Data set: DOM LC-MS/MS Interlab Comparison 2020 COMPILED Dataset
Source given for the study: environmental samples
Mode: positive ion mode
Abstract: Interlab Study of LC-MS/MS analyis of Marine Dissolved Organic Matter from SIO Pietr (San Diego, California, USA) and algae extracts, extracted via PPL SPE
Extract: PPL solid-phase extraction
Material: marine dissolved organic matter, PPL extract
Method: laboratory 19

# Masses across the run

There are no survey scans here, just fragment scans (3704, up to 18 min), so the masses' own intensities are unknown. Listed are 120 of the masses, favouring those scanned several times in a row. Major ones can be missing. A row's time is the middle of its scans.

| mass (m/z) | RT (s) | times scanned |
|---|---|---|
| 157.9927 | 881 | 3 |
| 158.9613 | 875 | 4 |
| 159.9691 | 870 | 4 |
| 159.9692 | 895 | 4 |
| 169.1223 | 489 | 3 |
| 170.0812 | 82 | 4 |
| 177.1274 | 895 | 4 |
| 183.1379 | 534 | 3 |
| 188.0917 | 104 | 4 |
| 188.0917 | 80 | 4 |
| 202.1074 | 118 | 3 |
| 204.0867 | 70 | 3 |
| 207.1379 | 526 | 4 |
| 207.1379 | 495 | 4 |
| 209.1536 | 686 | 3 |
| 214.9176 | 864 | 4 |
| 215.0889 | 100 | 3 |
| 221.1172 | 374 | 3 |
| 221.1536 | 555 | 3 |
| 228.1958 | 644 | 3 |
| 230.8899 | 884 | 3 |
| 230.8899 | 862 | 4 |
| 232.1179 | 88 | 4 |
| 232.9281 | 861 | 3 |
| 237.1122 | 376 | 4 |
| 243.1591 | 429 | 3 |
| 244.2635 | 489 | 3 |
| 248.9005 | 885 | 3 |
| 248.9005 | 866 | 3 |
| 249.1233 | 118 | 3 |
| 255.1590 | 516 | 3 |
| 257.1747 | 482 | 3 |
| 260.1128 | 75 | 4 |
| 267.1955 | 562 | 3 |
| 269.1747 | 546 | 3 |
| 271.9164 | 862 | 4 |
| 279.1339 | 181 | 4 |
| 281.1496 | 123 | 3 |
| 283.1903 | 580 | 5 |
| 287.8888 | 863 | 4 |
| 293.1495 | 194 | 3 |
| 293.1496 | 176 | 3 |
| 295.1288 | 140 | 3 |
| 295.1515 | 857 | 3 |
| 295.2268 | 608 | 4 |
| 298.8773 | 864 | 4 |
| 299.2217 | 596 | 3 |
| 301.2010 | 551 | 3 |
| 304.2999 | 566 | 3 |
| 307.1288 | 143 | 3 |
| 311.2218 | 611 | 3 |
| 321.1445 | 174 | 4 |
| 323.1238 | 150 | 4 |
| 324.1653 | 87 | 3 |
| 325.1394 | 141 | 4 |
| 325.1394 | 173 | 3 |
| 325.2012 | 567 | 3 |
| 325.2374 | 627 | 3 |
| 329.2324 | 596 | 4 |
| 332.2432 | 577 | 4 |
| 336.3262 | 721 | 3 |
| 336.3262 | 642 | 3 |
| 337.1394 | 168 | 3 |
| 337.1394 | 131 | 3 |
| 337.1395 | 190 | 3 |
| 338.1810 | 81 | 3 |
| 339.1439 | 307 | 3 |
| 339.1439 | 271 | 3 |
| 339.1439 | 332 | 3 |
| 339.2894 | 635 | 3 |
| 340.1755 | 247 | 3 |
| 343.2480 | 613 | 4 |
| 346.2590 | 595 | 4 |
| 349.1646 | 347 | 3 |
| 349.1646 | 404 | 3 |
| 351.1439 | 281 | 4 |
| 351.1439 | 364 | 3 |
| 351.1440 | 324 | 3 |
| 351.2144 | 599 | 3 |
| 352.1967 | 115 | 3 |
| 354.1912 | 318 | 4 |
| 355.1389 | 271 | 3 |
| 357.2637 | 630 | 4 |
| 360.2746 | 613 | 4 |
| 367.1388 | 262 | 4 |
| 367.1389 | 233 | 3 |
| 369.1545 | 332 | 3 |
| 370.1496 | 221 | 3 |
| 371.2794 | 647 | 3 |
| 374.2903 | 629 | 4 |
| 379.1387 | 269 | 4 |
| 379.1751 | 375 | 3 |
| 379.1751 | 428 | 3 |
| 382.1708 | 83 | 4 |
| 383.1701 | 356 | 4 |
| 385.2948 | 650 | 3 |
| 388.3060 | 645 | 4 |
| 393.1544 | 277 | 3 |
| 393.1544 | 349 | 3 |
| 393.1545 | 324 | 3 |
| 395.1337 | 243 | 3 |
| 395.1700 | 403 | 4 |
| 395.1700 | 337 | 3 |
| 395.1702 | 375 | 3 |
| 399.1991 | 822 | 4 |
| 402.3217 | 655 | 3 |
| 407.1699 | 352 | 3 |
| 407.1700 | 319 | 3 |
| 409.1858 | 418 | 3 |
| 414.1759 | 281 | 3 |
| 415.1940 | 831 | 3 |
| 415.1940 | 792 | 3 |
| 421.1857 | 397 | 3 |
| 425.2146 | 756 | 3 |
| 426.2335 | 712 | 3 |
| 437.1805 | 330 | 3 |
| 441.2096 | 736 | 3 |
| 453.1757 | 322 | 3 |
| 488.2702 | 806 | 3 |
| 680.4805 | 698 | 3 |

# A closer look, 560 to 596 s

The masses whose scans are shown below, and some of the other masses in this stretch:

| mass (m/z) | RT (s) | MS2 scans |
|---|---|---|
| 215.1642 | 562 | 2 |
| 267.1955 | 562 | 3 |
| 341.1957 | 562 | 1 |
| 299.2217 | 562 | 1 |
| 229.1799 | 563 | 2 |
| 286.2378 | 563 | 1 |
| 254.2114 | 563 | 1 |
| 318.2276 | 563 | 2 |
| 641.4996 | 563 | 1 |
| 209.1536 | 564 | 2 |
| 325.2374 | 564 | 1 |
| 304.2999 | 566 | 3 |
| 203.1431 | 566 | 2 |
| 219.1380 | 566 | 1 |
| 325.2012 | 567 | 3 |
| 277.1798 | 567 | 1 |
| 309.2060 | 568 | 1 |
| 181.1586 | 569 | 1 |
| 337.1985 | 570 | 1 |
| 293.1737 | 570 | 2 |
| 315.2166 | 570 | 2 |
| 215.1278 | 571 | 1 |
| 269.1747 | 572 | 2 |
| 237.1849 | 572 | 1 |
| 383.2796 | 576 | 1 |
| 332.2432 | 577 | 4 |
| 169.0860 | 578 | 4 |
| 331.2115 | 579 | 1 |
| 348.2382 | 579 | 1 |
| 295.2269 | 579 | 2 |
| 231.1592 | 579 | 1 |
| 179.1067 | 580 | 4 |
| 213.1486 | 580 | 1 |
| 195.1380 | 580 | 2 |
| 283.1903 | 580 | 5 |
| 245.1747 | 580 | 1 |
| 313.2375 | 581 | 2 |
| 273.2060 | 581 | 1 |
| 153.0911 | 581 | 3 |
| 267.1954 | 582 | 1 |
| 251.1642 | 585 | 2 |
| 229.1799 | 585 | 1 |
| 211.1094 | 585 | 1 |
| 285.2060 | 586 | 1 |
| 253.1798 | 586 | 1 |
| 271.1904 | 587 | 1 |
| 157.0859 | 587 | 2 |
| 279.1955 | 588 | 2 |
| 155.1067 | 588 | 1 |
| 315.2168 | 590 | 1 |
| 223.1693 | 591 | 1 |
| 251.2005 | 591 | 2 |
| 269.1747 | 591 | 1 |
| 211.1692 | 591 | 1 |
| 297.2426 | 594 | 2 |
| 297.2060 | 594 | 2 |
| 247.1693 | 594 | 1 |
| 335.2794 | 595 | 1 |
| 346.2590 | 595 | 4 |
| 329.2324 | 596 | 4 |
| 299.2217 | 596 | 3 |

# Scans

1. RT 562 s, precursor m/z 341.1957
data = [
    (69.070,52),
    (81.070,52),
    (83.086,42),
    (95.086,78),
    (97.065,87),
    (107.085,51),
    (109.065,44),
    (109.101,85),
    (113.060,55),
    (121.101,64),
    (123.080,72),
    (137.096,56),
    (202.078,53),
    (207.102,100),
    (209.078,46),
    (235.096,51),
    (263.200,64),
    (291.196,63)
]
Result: Best ion formula, uncertain: C18H29O6+.
Annotated peaks: 263.200: C17H27O2+; 207.102: C12H15O3+; 137.096: C9H13O+; 113.060: C6H9O2+; 109.101: C8H13+; 109.065: C7H9O+; 107.085: C8H11+; 97.065: C6H9O+; 95.086: C7H11+; 83.086: C6H11+; 81.070: C6H9+; 69.070: C5H9+

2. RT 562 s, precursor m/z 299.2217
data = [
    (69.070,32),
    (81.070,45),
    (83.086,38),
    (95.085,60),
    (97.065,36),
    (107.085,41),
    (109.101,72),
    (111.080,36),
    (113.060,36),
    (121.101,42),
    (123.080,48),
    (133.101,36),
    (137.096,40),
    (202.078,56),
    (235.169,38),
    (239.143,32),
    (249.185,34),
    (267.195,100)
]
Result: C17H31O4+; most likely C17H30O4 as [M+H]+. No structure assigned.
Annotated peaks: 267.195: C16H27O3+; 249.185: C16H25O2+; 235.169: C15H23O2+; 137.096: C9H13O+; 133.101: C10H13+; 113.060: C6H9O2+; 111.080: C7H11O+; 109.101: C8H13+; 107.085: C8H11+; 97.065: C6H9O+; 95.085: C7H11+; 83.086: C6H11+; 81.070: C6H9+; 69.070: C5H9+

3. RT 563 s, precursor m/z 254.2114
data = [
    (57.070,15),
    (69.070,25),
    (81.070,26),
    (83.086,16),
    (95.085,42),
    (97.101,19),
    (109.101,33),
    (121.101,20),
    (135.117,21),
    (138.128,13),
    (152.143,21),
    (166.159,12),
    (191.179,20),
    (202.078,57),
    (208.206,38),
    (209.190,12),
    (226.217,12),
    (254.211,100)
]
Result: Composition C15H28NO2+; not identified further.
Annotated peaks: 254.211: C15H28NO2+ precursor; 226.217: C14H28NO+; 209.190: C14H25O+; 208.206: C14H26N+; 191.179: C14H23+; 166.159: C11H20N+; 152.143: C10H18N+; 138.128: C9H16N+; 135.117: C10H15+; 109.101: C8H13+; 97.101: C7H13+; 95.085: C7H11+; 83.086: C6H11+; 81.070: C6H9+; 69.070: C5H9+; 57.070: C4H9+

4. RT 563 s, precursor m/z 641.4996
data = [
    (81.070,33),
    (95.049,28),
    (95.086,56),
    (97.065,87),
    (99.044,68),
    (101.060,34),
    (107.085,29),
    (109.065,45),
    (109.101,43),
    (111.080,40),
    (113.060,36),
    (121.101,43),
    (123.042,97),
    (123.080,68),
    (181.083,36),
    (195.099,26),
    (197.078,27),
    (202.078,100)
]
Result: Best ion formula, uncertain: C37H69O8+. This scan alone may not settle the call.
Annotated peaks: 113.060: C6H9O2+; 111.080: C7H11O+; 109.101: C8H13+; 109.065: C7H9O+; 107.085: C8H11+; 101.060: C5H9O2+; 99.044: C5H7O2+; 97.065: C6H9O+; 95.086: C7H11+; 95.049: C6H7O+; 81.070: C6H9+

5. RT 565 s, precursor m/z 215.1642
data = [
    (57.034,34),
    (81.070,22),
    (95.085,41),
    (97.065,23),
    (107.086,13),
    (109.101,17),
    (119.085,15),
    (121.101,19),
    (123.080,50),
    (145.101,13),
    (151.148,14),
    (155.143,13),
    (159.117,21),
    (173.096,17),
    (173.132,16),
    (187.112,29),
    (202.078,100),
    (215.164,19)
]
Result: C12H23O3+; most likely C12H22O3 as [M+H]+. No structure assigned.

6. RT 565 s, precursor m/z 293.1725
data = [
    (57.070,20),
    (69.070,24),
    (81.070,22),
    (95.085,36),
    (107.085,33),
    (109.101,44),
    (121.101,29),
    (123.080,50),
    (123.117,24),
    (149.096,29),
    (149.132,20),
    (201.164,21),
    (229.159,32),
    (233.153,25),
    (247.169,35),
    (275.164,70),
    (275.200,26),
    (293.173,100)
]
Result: C15H26NaO4+; most likely C15H26O4 as [M+Na]+. No structure assigned. This scan alone may not settle the call.
Annotated peaks: 293.173: C15H26NaO4+ precursor; 233.153: C15H21O2+; 201.164: C15H21+; 149.132: C11H17+; 149.096: C10H13O+; 123.117: C9H15+; 109.101: C8H13+; 107.085: C8H11+; 95.085: C7H11+; 81.070: C6H9+; 69.070: C5H9+; 57.070: C4H9+

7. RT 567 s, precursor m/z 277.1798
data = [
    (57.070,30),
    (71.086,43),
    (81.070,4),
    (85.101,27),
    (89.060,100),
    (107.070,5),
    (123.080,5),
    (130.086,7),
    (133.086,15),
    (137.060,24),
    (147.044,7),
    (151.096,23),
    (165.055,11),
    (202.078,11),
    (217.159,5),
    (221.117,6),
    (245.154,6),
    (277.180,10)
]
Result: C17H25O3+; most likely C17H24O3 as [M+H]+. No structure assigned.
Annotated peaks: 277.180: C17H25O3+ precursor; 245.154: C16H21O2+; 221.117: C13H17O3+; 217.159: C15H21O+; 165.055: C9H9O3+; 147.044: C9H7O2+; 137.060: C8H9O2+; 107.070: C4H11O3+; 85.101: C6H13+; 81.070: C6H9+; 71.086: C5H11+; 57.070: C4H9+

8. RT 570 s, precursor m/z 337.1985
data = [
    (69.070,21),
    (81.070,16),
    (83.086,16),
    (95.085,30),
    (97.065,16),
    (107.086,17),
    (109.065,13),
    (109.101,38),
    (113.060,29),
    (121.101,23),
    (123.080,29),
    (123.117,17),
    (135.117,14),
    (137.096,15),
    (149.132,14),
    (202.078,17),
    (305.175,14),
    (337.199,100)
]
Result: C17H30NaO5+; most likely C17H30O5 as [M+Na]+. No structure assigned. Another ion of the same compound would help confirm this.
Annotated peaks: 337.199: C17H30NaO5+ precursor; 149.132: C11H17+; 137.096: C9H13O+; 135.117: C10H15+; 123.117: C9H15+; 113.060: C6H9O2+; 109.101: C8H13+; 109.065: C7H9O+; 107.086: C8H11+; 97.065: C6H9O+; 95.085: C7H11+; 83.086: C6H11+; 81.070: C6H9+; 69.070: C5H9+

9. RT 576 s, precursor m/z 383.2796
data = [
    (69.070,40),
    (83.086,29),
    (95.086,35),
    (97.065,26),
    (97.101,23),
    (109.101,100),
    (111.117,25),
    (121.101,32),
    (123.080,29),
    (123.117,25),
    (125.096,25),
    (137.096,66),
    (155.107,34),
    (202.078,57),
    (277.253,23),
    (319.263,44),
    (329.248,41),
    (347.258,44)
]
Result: C22H39O5+; most likely C22H38O5 as [M+H]+. No structure assigned.
Annotated peaks: 347.258: C22H35O3+; 329.248: C22H33O2+; 319.263: C21H35O2+; 277.253: C19H33O+; 155.107: C9H15O2+; 137.096: C9H13O+; 125.096: C8H13O+; 123.117: C9H15+; 111.117: C8H15+; 109.101: C8H13+; 97.101: C7H13+; 97.065: C6H9O+; 95.086: C7H11+; 83.086: C6H11+; 69.070: C5H9+

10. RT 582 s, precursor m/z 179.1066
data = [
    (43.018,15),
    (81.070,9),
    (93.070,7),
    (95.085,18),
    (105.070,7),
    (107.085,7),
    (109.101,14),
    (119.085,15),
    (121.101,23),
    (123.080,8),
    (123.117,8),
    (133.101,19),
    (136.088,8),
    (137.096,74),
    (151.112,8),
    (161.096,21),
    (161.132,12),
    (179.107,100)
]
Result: Composition C11H15O2+; not identified further. Class: Organooxygen compounds.
Annotated peaks: 179.107: C11H15O2+ precursor; 161.096: C11H13O+; 151.112: C10H15O+; 137.096: C9H13O+; 136.088: C9H12O+•; 133.101: C10H13+; 123.117: C9H15+; 119.085: C9H11+; 109.101: C8H13+; 107.085: C8H11+; 105.070: C8H9+; 95.085: C7H11+; 93.070: C7H9+; 81.070: C6H9+; 43.018: C2H3O+

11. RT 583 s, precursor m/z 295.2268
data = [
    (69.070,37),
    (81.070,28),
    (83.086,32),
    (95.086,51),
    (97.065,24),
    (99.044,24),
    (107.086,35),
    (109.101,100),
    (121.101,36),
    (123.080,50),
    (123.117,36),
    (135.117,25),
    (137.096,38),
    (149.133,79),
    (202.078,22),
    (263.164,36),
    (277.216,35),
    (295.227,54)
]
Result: Composition C18H31O3+; not identified further.
Annotated peaks: 295.227: C18H31O3+ precursor; 277.216: C18H29O2+; 149.133: C11H17+; 137.096: C9H13O+; 135.117: C10H15+; 123.117: C9H15+; 109.101: C8H13+; 107.086: C8H11+; 99.044: C5H7O2+; 97.065: C6H9O+; 95.086: C7H11+; 83.086: C6H11+; 81.070: C6H9+; 69.070: C5H9+

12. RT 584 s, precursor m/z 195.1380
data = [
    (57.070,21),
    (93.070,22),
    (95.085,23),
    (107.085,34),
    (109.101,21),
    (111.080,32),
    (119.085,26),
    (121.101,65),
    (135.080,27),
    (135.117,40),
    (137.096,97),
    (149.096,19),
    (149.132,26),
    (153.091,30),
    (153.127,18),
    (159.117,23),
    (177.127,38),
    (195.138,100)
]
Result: Composition C12H19O2+; not identified further.
Annotated peaks: 195.138: C12H19O2+ precursor; 177.127: C12H17O+; 159.117: C12H15+; 153.127: C10H17O+; 153.091: C9H13O2+; 149.132: C11H17+; 149.096: C10H13O+; 137.096: C9H13O+; 135.117: C10H15+; 135.080: C9H11O+; 119.085: C9H11+; 111.080: C7H11O+; 109.101: C8H13+; 107.085: C8H11+; 95.085: C7H11+; 93.070: C7H9+; 57.070: C4H9+

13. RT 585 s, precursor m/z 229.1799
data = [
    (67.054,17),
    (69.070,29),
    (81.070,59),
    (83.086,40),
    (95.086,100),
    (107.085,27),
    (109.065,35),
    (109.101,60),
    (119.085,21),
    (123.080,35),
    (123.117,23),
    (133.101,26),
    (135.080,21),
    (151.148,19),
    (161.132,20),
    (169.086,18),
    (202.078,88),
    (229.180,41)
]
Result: C13H25O3+; most likely C13H24O3 as [M+H]+. No structure assigned.
Annotated peaks: 229.180: C13H25O3+ precursor; 161.132: C12H17+; 151.148: C11H19+; 133.101: C10H13+; 123.117: C9H15+; 119.085: C9H11+; 109.101: C8H13+; 109.065: C7H9O+; 107.085: C8H11+; 95.086: C7H11+; 83.086: C6H11+; 81.070: C6H9+; 69.070: C5H9+; 67.054: C5H7+

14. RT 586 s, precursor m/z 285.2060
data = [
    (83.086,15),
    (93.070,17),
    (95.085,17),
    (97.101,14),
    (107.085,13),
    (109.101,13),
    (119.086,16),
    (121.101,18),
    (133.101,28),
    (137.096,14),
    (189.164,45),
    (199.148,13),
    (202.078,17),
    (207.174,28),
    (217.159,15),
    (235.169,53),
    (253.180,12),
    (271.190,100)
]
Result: C16H29O4+; most likely C16H28O4 as [M+H]+. No structure assigned.
Annotated peaks: 271.190: C15H27O4+; 253.180: C15H25O3+; 235.169: C15H23O2+; 217.159: C15H21O+; 207.174: C14H23O+; 199.148: C15H19+; 189.164: C14H21+; 137.096: C9H13O+; 133.101: C10H13+; 119.086: C9H11+; 109.101: C8H13+; 107.085: C8H11+; 97.101: C7H13+; 95.085: C7H11+; 93.070: C7H9+; 83.086: C6H11+

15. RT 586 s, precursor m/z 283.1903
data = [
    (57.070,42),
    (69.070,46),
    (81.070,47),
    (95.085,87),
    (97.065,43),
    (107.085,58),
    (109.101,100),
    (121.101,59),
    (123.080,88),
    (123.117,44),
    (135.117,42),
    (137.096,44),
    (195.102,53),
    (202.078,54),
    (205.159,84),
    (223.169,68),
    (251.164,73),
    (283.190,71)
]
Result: Composition C16H27O4+; not identified further.
Annotated peaks: 283.190: C16H27O4+ precursor; 251.164: C15H23O3+; 223.169: C14H23O2+; 205.159: C14H21O+; 195.102: C11H15O3+; 137.096: C9H13O+; 135.117: C10H15+; 123.117: C9H15+; 109.101: C8H13+; 107.085: C8H11+; 97.065: C6H9O+; 95.085: C7H11+; 81.070: C6H9+; 69.070: C5H9+; 57.070: C4H9+

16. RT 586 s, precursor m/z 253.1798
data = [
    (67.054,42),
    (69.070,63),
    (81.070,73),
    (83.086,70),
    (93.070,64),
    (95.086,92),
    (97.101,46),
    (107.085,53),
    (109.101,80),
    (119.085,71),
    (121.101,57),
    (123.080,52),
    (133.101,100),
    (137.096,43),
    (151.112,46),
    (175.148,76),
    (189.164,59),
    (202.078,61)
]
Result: Composition C15H25O3+; not identified further.
Annotated peaks: 189.164: C14H21+; 175.148: C13H19+; 151.112: C10H15O+; 137.096: C9H13O+; 133.101: C10H13+; 119.085: C9H11+; 109.101: C8H13+; 107.085: C8H11+; 97.101: C7H13+; 95.086: C7H11+; 93.070: C7H9+; 83.086: C6H11+; 81.070: C6H9+; 69.070: C5H9+; 67.054: C5H7+

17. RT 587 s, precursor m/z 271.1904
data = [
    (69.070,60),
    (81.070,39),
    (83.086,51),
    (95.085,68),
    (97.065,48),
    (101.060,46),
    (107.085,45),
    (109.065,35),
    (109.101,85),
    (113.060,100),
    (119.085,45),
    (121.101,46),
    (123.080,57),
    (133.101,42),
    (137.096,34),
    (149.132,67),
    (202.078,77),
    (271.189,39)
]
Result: Composition C15H27O4+; not identified further.
Annotated peaks: 271.189: C15H27O4+ precursor; 149.132: C11H17+; 137.096: C9H13O+; 133.101: C10H13+; 119.085: C9H11+; 113.060: C6H9O2+; 109.101: C8H13+; 109.065: C7H9O+; 107.085: C8H11+; 101.060: C5H9O2+; 97.065: C6H9O+; 95.085: C7H11+; 83.086: C6H11+; 81.070: C6H9+; 69.070: C5H9+

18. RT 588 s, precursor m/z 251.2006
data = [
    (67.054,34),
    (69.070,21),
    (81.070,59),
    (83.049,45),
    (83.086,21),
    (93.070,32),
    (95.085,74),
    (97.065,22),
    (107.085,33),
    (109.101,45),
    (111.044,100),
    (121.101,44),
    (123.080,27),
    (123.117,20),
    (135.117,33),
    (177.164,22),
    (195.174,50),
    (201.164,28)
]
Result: Composition C16H27O2+; not identified further.
Annotated peaks: 201.164: C15H21+; 195.174: C13H23O+; 177.164: C13H21+; 135.117: C10H15+; 123.117: C9H15+; 111.044: C6H7O2+; 109.101: C8H13+; 107.085: C8H11+; 97.065: C6H9O+; 95.085: C7H11+; 93.070: C7H9+; 83.086: C6H11+; 83.049: C5H7O+; 81.070: C6H9+; 69.070: C5H9+; 67.054: C5H7+

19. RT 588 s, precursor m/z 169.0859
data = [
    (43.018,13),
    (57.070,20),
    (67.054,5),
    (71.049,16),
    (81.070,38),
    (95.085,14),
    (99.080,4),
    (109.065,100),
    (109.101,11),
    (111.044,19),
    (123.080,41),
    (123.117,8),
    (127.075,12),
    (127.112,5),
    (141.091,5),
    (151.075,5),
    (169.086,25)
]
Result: Composition C9H13O3+; not identified further.
Annotated peaks: 169.086: C9H13O3+ precursor; 151.075: C9H11O2+; 141.091: C8H13O2+; 127.075: C7H11O2+; 111.044: C6H7O2+; 109.065: C7H9O+; 99.080: C6H11O+; 95.085: C7H11+; 81.070: C6H9+; 71.049: C4H7O+; 67.054: C5H7+; 57.070: C4H9+; 43.018: C2H3O+

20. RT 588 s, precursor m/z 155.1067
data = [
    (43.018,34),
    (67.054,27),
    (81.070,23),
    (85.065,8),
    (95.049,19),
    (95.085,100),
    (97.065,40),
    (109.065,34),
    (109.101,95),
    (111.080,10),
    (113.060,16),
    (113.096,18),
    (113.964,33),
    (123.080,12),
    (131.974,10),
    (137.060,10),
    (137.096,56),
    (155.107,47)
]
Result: Composition C9H15O2+; not identified further.
Annotated peaks: 155.107: C9H15O2+ precursor; 137.096: C9H13O+; 113.096: C7H13O+; 113.060: C6H9O2+; 111.080: C7H11O+; 109.101: C8H13+; 109.065: C7H9O+; 97.065: C6H9O+; 95.085: C7H11+; 95.049: C6H7O+; 85.065: C5H9O+; 81.070: C6H9+; 67.054: C5H7+; 43.018: C2H3O+

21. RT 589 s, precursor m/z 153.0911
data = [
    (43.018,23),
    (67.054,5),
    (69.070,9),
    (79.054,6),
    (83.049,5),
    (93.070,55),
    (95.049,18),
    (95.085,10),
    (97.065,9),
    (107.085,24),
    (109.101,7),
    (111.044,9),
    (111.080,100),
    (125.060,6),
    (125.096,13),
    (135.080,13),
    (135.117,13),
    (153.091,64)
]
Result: Composition C9H13O2+; not identified further.
Annotated peaks: 153.091: C9H13O2+ precursor; 135.080: C9H11O+; 125.096: C8H13O+; 125.060: C7H9O2+; 111.080: C7H11O+; 111.044: C6H7O2+; 109.101: C8H13+; 107.085: C8H11+; 97.065: C6H9O+; 95.085: C7H11+; 95.049: C6H7O+; 93.070: C7H9+; 83.049: C5H7O+; 79.054: C6H7+; 69.070: C5H9+; 67.054: C5H7+; 43.018: C2H3O+

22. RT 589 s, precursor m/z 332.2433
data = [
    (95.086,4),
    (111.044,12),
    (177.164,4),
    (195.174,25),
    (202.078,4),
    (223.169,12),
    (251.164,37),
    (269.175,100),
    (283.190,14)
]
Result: C17H34NO5+; most likely C17H30O5 as [M+NH4]+. No structure assigned.
Annotated peaks: 283.190: C16H27O4+; 269.175: C15H25O4+; 251.164: C15H23O3+; 223.169: C14H23O2+; 195.174: C13H23O+; 177.164: C13H21+; 111.044: C6H7O2+; 95.086: C7H11+

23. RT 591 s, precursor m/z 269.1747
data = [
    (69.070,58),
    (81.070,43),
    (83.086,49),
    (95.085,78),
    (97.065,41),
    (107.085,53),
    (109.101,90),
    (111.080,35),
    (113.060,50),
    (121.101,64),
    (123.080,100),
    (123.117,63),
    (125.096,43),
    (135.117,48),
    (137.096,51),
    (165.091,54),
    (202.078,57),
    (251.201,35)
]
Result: Composition C15H25O4+; not identified further.
Annotated peaks: 165.091: C10H13O2+; 137.096: C9H13O+; 135.117: C10H15+; 125.096: C8H13O+; 123.117: C9H15+; 113.060: C6H9O2+; 111.080: C7H11O+; 109.101: C8H13+; 107.085: C8H11+; 97.065: C6H9O+; 95.085: C7H11+; 83.086: C6H11+; 81.070: C6H9+; 69.070: C5H9+

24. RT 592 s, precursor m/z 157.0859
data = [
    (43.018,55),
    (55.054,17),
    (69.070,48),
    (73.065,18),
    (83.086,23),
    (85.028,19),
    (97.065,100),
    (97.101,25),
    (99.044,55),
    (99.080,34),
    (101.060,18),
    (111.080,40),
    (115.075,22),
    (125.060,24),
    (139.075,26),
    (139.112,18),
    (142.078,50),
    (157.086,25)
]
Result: Composition C8H13O3+; not identified further.
Annotated peaks: 157.086: C8H13O3+ precursor; 139.075: C8H11O2+; 125.060: C7H9O2+; 115.075: C6H11O2+; 111.080: C7H11O+; 101.060: C5H9O2+; 99.080: C6H11O+; 99.044: C5H7O2+; 97.065: C6H9O+; 85.028: C4H5O2+; 83.086: C6H11+; 73.065: C4H9O+; 69.070: C5H9+; 55.054: C4H7+; 43.018: C2H3O+

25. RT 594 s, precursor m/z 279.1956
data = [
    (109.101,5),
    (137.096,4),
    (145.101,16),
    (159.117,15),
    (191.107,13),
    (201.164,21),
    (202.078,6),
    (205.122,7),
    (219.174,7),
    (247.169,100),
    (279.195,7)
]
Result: Composition C17H27O3+; not identified further.
Annotated peaks: 279.195: C17H27O3+ precursor; 247.169: C16H23O2+; 219.174: C15H23O+; 205.122: C13H17O2+; 201.164: C15H21+; 191.107: C12H15O2+; 159.117: C12H15+; 145.101: C11H13+; 137.096: C9H13O+; 109.101: C8H13+

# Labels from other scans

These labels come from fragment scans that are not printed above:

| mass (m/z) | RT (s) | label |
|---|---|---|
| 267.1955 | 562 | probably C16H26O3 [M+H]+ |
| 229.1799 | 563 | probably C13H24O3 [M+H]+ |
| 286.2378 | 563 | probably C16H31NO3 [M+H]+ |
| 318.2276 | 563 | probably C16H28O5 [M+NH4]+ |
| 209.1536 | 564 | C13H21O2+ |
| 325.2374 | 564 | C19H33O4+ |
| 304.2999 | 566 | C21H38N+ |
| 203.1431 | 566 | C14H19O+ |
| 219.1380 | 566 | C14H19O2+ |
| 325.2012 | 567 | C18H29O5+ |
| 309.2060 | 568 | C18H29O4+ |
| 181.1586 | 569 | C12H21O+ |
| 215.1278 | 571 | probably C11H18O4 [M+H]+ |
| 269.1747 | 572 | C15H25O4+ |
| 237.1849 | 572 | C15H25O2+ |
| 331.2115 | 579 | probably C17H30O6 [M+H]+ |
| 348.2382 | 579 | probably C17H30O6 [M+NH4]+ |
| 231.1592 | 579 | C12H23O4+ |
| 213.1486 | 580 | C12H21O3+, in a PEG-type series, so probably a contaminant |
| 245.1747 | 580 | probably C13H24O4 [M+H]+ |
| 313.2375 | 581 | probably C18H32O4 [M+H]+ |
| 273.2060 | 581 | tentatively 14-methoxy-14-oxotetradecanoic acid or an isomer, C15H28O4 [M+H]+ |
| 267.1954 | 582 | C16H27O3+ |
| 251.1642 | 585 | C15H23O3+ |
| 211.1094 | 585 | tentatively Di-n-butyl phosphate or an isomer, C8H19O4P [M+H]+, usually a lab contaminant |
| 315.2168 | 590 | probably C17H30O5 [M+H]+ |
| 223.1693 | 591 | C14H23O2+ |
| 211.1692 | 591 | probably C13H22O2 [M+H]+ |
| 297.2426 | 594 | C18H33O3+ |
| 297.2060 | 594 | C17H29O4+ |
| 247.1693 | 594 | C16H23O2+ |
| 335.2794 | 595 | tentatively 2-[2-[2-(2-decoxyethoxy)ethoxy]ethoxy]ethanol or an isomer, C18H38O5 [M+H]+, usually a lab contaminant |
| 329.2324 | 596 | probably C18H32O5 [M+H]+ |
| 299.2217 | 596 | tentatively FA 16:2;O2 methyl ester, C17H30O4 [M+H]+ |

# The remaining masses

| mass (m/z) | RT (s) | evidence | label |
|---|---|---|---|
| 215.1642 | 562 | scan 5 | probably C12H22O3 [M+H]+ |
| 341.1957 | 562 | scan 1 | tentatively C18H29O6+ |
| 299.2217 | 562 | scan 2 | probably C17H30O4 [M+H]+ |
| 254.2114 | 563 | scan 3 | C15H28NO2+ |
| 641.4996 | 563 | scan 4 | tentatively C37H69O8+ |
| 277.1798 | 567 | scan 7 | probably C17H24O3 [M+H]+ |
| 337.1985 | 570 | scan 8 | probably C17H30O5 [M+Na]+ |
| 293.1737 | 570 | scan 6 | probably C15H26O4 [M+Na]+ |
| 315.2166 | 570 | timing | probably [M+H]+ of the molecule that gives 337.1985 (C17H30O5) |
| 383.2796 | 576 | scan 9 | probably C22H38O5 [M+H]+ |
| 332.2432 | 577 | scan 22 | probably C17H30O5 [M+NH4]+ |
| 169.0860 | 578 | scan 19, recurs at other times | C9H13O3+ (perhaps background, or a peak's tail) |
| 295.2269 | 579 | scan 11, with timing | probably [M+H-H2O]+ of the molecule that gives 313.2375 (C18H32O4) |
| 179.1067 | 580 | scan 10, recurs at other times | C11H15O2+ (perhaps background, or a peak's tail) |
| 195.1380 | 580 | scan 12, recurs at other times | C12H19O2+ (perhaps background, or a peak's tail) |
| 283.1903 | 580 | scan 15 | C16H27O4+ |
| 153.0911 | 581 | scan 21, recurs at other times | C9H13O2+ (perhaps background, or a peak's tail) |
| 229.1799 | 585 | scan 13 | probably C13H24O3 [M+H]+ |
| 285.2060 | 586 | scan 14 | probably C16H28O4 [M+H]+ |
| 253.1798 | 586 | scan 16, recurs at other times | C15H25O3+ (perhaps background, or a peak's tail) |
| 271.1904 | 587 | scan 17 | C15H27O4+ |
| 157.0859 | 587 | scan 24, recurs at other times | C8H13O3+ (perhaps background, or a peak's tail) |
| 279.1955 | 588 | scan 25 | C17H27O3+ |
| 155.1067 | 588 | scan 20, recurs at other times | C9H15O2+ (perhaps background, or a peak's tail) |
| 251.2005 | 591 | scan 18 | C16H27O2+ |
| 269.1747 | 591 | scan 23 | C15H25O4+ |
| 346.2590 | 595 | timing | probably [M+NH4]+ of the molecule that gives 329.2324 (C18H32O5) |

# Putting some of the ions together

- At 570 s, 2 masses probably come from one molecule, C17H30O5: 337.1985 [M+Na]+ and 315.2166 [M+H]+.
- At 581 s, 2 masses probably come from one molecule, C18H32O4: 313.2375 [M+H]+ and 295.2269 [M+H-H2O]+.
- At 596 s, 2 masses probably come from one molecule, C18H32O5: 329.2324 [M+H]+ and 346.2590 [M+NH4]+.